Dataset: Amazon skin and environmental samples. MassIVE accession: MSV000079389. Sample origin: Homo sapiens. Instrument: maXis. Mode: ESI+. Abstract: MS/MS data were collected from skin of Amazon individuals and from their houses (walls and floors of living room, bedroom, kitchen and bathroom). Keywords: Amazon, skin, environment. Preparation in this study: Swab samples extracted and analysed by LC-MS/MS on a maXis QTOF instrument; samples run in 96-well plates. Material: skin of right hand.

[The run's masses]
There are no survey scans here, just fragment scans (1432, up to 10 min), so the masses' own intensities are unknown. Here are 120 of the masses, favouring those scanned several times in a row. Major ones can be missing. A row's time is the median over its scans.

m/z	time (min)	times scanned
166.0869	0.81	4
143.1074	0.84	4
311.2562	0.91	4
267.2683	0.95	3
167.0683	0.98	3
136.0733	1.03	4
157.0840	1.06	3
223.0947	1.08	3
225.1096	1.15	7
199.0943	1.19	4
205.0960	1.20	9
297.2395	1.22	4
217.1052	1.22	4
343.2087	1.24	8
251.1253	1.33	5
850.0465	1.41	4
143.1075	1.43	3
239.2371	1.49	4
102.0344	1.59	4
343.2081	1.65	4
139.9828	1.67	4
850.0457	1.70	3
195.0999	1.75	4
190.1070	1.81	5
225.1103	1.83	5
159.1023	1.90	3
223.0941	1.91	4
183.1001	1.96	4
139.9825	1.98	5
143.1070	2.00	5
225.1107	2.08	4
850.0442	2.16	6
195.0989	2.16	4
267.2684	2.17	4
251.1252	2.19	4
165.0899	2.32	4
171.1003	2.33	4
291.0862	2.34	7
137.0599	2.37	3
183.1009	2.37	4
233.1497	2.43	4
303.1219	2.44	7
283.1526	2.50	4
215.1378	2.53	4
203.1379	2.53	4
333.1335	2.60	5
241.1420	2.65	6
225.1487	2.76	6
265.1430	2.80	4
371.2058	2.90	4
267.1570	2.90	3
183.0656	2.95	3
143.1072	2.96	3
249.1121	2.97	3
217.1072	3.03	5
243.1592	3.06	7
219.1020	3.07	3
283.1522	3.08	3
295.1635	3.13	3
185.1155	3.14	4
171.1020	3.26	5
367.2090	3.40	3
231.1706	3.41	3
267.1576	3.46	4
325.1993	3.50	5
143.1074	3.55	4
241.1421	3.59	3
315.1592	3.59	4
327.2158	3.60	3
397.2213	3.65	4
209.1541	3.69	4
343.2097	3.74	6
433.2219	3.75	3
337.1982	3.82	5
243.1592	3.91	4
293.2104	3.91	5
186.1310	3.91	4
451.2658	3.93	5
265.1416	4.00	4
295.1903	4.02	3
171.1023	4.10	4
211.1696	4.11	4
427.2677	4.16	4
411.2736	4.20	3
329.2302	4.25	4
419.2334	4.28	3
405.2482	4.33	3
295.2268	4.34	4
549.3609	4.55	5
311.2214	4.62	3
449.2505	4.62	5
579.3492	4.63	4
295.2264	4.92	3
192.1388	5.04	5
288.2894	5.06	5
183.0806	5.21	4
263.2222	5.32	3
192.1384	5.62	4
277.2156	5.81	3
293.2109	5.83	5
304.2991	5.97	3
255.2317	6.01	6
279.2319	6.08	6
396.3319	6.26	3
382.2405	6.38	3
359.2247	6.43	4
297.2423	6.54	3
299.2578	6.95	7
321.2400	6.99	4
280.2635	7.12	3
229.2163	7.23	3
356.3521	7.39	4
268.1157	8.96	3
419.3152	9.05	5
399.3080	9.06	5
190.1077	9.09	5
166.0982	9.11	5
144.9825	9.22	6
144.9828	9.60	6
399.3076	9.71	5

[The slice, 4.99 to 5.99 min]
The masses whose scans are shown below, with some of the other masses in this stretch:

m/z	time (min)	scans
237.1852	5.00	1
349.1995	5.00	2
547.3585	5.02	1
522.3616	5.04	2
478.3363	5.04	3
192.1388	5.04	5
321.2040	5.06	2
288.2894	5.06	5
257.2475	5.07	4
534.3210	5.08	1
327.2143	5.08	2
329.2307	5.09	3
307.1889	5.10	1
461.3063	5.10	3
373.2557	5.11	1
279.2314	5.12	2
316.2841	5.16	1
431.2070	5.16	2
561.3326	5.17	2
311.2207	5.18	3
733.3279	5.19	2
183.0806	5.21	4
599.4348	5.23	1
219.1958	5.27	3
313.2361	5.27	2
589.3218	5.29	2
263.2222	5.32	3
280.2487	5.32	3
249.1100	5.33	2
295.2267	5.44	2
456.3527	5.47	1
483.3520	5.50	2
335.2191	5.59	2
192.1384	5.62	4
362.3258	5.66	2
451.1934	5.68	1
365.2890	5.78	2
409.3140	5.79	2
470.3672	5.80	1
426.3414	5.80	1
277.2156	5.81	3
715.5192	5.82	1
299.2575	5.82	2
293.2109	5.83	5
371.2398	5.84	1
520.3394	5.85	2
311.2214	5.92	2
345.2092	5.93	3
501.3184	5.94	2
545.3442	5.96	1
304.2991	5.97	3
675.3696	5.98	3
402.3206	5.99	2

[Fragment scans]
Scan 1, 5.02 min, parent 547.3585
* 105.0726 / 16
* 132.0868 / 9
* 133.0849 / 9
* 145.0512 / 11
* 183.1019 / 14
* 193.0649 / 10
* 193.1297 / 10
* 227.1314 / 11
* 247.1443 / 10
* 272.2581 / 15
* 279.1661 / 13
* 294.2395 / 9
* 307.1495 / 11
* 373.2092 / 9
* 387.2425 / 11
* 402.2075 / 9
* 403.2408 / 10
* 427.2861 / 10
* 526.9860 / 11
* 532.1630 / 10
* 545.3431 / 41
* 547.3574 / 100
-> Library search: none. No confident formula.

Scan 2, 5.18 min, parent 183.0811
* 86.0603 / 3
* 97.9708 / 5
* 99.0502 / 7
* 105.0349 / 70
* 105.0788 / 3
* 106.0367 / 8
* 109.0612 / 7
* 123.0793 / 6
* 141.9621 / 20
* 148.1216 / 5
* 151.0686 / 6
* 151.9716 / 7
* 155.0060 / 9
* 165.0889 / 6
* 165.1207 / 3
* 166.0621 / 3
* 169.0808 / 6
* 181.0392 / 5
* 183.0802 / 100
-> Ion formula probably C13H11O+.

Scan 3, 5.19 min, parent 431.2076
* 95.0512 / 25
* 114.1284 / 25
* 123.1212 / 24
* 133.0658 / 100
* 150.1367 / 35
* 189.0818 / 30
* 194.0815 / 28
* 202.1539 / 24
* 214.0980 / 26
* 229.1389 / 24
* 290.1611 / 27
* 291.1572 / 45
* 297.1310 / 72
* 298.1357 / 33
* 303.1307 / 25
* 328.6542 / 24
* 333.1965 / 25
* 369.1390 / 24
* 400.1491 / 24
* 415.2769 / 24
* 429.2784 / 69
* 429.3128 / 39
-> Ion formula probably C24H31O7+. This scan alone may not settle the call. Much of the strong signal is not assigned to this ion.

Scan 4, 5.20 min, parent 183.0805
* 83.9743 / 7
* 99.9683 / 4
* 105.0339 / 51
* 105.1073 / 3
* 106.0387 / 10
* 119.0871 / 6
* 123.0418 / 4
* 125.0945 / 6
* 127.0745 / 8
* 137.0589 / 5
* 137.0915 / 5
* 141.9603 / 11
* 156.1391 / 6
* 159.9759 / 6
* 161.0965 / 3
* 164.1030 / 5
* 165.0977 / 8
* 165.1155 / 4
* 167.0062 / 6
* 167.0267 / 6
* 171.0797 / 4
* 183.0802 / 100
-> Tentatively Benzophenone, O=C(c1ccccc1)c1ccccc1 or a related isomer (C13H10O, [M+H]+).

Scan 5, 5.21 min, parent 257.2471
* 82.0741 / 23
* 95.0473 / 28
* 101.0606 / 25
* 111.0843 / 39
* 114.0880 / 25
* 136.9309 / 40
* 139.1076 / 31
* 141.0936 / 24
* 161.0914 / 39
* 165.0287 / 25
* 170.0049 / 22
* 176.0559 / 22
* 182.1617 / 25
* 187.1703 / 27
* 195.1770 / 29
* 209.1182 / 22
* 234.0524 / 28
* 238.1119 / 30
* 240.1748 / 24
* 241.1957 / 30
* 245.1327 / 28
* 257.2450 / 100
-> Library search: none. No confident formula. Fragments with one fitting formula: 101.0606 C5H9O2+.

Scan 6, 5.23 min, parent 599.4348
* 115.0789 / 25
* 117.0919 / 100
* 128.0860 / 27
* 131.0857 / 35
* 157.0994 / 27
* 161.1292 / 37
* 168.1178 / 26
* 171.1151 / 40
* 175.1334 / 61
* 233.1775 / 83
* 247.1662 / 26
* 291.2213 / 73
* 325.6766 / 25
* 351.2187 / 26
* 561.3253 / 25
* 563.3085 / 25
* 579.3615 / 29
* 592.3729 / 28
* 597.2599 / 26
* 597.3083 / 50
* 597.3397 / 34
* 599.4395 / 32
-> Composition C30H63O11+; not identified further. This scan alone may not settle the call. Much of the strong signal is not assigned to this ion.

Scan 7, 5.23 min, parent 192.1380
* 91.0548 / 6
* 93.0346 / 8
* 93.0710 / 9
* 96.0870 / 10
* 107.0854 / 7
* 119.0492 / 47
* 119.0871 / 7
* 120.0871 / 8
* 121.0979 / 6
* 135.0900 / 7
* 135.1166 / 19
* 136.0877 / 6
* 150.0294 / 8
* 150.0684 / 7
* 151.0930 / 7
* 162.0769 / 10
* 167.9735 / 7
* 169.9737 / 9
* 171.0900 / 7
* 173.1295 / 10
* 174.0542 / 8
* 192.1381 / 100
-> Ion formula probably C12H18NO+.

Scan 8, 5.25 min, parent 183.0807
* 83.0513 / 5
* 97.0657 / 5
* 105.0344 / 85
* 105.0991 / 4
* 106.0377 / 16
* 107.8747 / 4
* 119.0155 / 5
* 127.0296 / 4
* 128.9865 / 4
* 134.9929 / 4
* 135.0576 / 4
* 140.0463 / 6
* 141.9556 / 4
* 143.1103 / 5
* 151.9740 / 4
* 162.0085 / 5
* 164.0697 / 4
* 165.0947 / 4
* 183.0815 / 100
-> Tentatively Benzophenone, O=C(c1ccccc1)c1ccccc1 or a related isomer (C13H10O, [M+H]+). Estimated probability 0.61. Likely class: Benzene and substituted derivatives.
Fragment ions: 183.0815 C13H11O+ precursor | 105.0344 C7H5O+ loss of C6H6
Candidates for C13H10O [M+H]+, with the chance of each: Benzophenone, O=C(c1ccccc1)c1ccccc1 0.44 | 2-cyclopenta-2,4-dien-1-ylidene-1-phenylethanone, O=C(C=C1C=CC=C1)c1ccccc1 0.03 | something else 0.53

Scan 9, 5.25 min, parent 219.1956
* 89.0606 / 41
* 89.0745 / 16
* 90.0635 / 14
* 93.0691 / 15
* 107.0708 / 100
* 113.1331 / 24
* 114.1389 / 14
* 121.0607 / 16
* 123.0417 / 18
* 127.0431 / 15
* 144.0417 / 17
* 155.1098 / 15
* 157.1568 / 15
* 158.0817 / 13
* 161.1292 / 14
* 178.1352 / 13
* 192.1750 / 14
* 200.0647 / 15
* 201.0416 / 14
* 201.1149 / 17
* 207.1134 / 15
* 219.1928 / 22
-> Likely formula C12H26O3 ([M+H]+, ion C12H27O3+). Much of the strong signal is not assigned to this ion.

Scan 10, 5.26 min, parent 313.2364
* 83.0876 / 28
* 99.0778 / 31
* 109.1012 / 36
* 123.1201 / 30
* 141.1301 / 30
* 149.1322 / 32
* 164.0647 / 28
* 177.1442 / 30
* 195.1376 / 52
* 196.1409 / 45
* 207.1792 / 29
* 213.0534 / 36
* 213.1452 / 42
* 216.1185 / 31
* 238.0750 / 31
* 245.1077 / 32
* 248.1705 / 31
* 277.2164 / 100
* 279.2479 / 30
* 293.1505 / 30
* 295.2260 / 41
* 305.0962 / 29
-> Ion formula probably C18H33O4+. Much of the strong signal is not assigned to this ion.

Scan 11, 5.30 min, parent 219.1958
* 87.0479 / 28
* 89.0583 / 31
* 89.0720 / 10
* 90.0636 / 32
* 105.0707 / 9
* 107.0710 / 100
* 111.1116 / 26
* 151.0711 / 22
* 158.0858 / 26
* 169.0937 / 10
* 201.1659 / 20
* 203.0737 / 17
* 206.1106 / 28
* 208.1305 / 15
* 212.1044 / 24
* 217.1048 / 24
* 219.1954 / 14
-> Ion formula probably C12H27O3+. Much of the strong signal is not assigned to this ion.

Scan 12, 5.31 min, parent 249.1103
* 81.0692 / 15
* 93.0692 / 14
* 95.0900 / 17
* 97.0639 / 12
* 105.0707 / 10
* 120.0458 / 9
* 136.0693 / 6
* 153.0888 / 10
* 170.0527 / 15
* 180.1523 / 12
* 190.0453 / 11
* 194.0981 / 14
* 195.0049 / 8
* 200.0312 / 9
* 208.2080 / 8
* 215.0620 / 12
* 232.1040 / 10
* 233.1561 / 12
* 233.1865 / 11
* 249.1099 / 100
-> Ion formula probably C12H18NaO4+. This scan alone may not settle the call.

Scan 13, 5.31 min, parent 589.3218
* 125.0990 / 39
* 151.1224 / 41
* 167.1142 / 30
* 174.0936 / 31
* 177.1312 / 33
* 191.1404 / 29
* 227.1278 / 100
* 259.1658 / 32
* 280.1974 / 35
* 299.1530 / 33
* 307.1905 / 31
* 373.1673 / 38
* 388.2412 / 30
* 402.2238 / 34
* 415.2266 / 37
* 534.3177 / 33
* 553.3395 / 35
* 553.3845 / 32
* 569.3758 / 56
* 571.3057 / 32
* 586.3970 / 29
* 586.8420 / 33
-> Composition C29H49O12+; not identified further. This scan alone may not settle the call. Much of the strong signal is not assigned to this ion.

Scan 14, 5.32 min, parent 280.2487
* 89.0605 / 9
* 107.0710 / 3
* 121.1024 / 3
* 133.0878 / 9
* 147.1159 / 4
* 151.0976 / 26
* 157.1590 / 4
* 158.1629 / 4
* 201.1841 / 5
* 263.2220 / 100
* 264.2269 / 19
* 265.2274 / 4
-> Ion formula probably C14H34NO4+. Another ion of the same compound would help confirm this. Estimated probability 0.63.
Fragment ions: 263.2220 C14H31O4+ loss of NH3 | 201.1841 C12H25O2+

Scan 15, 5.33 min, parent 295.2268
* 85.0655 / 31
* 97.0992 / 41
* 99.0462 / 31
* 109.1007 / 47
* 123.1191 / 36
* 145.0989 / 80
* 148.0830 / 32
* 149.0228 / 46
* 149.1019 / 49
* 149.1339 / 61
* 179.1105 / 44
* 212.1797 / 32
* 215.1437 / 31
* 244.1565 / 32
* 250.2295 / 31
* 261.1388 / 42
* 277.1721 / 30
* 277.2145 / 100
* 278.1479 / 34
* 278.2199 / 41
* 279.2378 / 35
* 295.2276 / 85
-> Composition C18H31O3+; not identified further. Much of the strong signal is not assigned to this ion.

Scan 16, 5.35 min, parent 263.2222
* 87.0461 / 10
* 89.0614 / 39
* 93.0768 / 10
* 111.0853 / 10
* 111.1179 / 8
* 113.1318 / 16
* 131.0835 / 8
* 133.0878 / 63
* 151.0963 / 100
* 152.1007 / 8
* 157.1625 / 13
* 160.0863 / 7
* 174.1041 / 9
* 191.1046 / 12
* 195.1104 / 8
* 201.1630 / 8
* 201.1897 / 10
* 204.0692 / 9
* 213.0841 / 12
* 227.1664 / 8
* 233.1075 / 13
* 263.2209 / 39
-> Likely formula C14H30O4 ([M+H]+, ion C14H31O4+). Much of the strong signal is not assigned to this ion.

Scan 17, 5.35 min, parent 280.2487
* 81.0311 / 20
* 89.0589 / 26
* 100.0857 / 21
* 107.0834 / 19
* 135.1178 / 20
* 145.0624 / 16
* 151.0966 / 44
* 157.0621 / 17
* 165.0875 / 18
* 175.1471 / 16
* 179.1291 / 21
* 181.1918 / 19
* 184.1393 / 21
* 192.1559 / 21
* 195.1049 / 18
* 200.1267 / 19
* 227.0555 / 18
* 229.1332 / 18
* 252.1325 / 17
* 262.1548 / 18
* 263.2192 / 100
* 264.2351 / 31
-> Appears at about the same time as scan 16, and together they fit one molecule, C14H30O4, as [M+H]+ there and [M+NH4]+ here. So this ion is probably C14H34NO4+.

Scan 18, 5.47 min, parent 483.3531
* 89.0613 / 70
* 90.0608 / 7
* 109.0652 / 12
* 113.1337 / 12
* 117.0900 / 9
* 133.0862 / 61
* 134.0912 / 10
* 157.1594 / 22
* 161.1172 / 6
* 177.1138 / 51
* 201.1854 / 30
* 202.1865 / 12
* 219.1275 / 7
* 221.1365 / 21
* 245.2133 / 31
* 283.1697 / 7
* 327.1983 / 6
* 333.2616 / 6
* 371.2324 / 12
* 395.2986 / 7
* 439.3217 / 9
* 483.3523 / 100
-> Ion formula probably C24H51O9+. This scan alone may not settle the call.

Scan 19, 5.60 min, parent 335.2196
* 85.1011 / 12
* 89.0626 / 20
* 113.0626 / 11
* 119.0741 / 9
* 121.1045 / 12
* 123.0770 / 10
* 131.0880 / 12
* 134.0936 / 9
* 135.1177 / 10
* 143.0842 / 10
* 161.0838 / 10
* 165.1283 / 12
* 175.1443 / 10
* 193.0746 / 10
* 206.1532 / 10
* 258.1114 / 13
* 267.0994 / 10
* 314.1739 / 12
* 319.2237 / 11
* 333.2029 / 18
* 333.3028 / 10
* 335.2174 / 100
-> Ion formula probably C18H32NaO4+. This scan alone may not settle the call.

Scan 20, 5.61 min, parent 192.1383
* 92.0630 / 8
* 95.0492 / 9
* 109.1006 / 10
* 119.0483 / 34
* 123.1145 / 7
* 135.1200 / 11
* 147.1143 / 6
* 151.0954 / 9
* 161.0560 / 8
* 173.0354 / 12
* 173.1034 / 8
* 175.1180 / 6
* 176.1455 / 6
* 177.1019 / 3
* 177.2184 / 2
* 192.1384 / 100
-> Composition C12H18NO+; not identified further.

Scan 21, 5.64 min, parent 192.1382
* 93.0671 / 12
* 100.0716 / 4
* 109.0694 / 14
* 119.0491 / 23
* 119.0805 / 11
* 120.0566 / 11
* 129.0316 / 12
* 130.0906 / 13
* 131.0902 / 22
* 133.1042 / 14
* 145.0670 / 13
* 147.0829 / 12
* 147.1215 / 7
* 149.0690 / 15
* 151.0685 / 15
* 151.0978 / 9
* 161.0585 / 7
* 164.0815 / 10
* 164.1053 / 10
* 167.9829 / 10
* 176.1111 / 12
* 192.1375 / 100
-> Composition C12H18NO+; not identified further.

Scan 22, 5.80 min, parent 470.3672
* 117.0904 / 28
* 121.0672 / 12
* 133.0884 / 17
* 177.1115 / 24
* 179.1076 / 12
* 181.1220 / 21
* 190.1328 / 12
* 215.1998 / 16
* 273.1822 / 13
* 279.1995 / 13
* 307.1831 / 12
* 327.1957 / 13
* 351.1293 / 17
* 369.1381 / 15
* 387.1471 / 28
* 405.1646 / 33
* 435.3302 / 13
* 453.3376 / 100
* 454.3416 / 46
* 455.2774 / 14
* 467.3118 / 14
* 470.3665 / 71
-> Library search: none. No confident formula. Neutral losses: H2O + NH3 to 435.3302.

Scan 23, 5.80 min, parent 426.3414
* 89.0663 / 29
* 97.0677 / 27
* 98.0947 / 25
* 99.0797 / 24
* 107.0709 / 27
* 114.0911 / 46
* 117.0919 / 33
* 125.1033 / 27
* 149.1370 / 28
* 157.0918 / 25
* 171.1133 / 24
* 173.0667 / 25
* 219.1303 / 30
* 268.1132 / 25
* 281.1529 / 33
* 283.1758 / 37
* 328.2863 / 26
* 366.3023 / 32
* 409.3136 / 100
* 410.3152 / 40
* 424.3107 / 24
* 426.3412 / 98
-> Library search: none. No confident formula. Neutral losses: NH3 to 409.3136. Fragments with one fitting formula: 117.0919 C6H13O2+, 107.0709 C4H11O3+.

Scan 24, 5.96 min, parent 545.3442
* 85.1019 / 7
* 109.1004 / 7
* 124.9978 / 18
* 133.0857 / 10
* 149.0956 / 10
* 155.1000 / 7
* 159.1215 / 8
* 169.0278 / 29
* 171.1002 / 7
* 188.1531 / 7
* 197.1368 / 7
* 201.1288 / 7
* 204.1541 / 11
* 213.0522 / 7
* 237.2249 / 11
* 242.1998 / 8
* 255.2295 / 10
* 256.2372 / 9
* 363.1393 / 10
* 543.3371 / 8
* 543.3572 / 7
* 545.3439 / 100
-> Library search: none. No confident formula. Fragments with one fitting formula: 109.1004 C8H13+, 85.1019 C6H13+.

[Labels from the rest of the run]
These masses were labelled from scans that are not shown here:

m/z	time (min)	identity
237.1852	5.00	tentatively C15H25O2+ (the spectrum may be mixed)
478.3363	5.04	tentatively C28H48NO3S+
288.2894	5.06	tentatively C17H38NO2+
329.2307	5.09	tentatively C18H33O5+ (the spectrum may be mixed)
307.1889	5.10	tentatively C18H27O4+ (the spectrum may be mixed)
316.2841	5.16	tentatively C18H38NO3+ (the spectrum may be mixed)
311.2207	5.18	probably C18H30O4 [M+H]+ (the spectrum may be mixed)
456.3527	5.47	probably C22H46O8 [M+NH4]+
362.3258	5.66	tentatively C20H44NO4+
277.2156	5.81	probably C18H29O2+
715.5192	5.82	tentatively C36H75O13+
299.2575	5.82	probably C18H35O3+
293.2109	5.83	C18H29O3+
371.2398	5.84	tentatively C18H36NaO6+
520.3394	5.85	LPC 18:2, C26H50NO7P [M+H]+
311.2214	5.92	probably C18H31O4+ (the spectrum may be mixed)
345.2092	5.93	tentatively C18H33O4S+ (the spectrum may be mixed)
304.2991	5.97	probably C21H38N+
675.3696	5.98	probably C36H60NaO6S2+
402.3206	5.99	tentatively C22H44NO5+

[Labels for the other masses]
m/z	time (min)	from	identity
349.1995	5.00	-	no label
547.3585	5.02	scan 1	no label
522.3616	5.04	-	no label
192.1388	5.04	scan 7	tentatively C12H18NO+
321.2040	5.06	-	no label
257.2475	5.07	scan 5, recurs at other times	no label (perhaps background, or a peak's tail)
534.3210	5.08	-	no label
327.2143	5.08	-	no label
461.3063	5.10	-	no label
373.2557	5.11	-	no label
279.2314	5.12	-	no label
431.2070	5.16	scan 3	tentatively C24H31O7+ (the spectrum may be mixed)
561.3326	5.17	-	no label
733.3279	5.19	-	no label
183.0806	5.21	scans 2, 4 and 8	tentatively Benzophenone or an isomer, C13H10O [M+H]+, usually a lab contaminant
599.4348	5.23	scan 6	probably C30H63O11+ (the spectrum may be mixed)
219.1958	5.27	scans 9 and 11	probably C12H26O3 [M+H]+ (the spectrum may be mixed)
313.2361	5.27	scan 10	tentatively C18H33O4+ (the spectrum may be mixed)
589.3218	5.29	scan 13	probably C29H49O12+ (the spectrum may be mixed)
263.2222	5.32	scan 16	probably C14H30O4 [M+H]+ (the spectrum may be mixed)
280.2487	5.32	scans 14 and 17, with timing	probably [M+NH4]+ of the molecule that gives 263.2222 (C14H30O4)
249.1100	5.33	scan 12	tentatively C12H18NaO4+
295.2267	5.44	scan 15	probably C18H31O3+ (the spectrum may be mixed)
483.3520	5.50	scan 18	tentatively C24H51O9+
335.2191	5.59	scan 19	tentatively C18H32NaO4+
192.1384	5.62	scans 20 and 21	probably C12H18NO+
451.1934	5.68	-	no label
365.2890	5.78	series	likely an ethoxylated polymer, one of a series 44.026 Da apart in neutral mass
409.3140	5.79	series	likely an ethoxylated polymer, one of a series 44.026 Da apart in neutral mass
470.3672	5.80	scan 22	no label
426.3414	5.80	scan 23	no label
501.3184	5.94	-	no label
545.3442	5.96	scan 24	no label

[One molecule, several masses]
- At 5.32 min, 2 masses probably come from one molecule, C14H30O4: 263.2222 [M+H]+ and 280.2487 [M+NH4]+.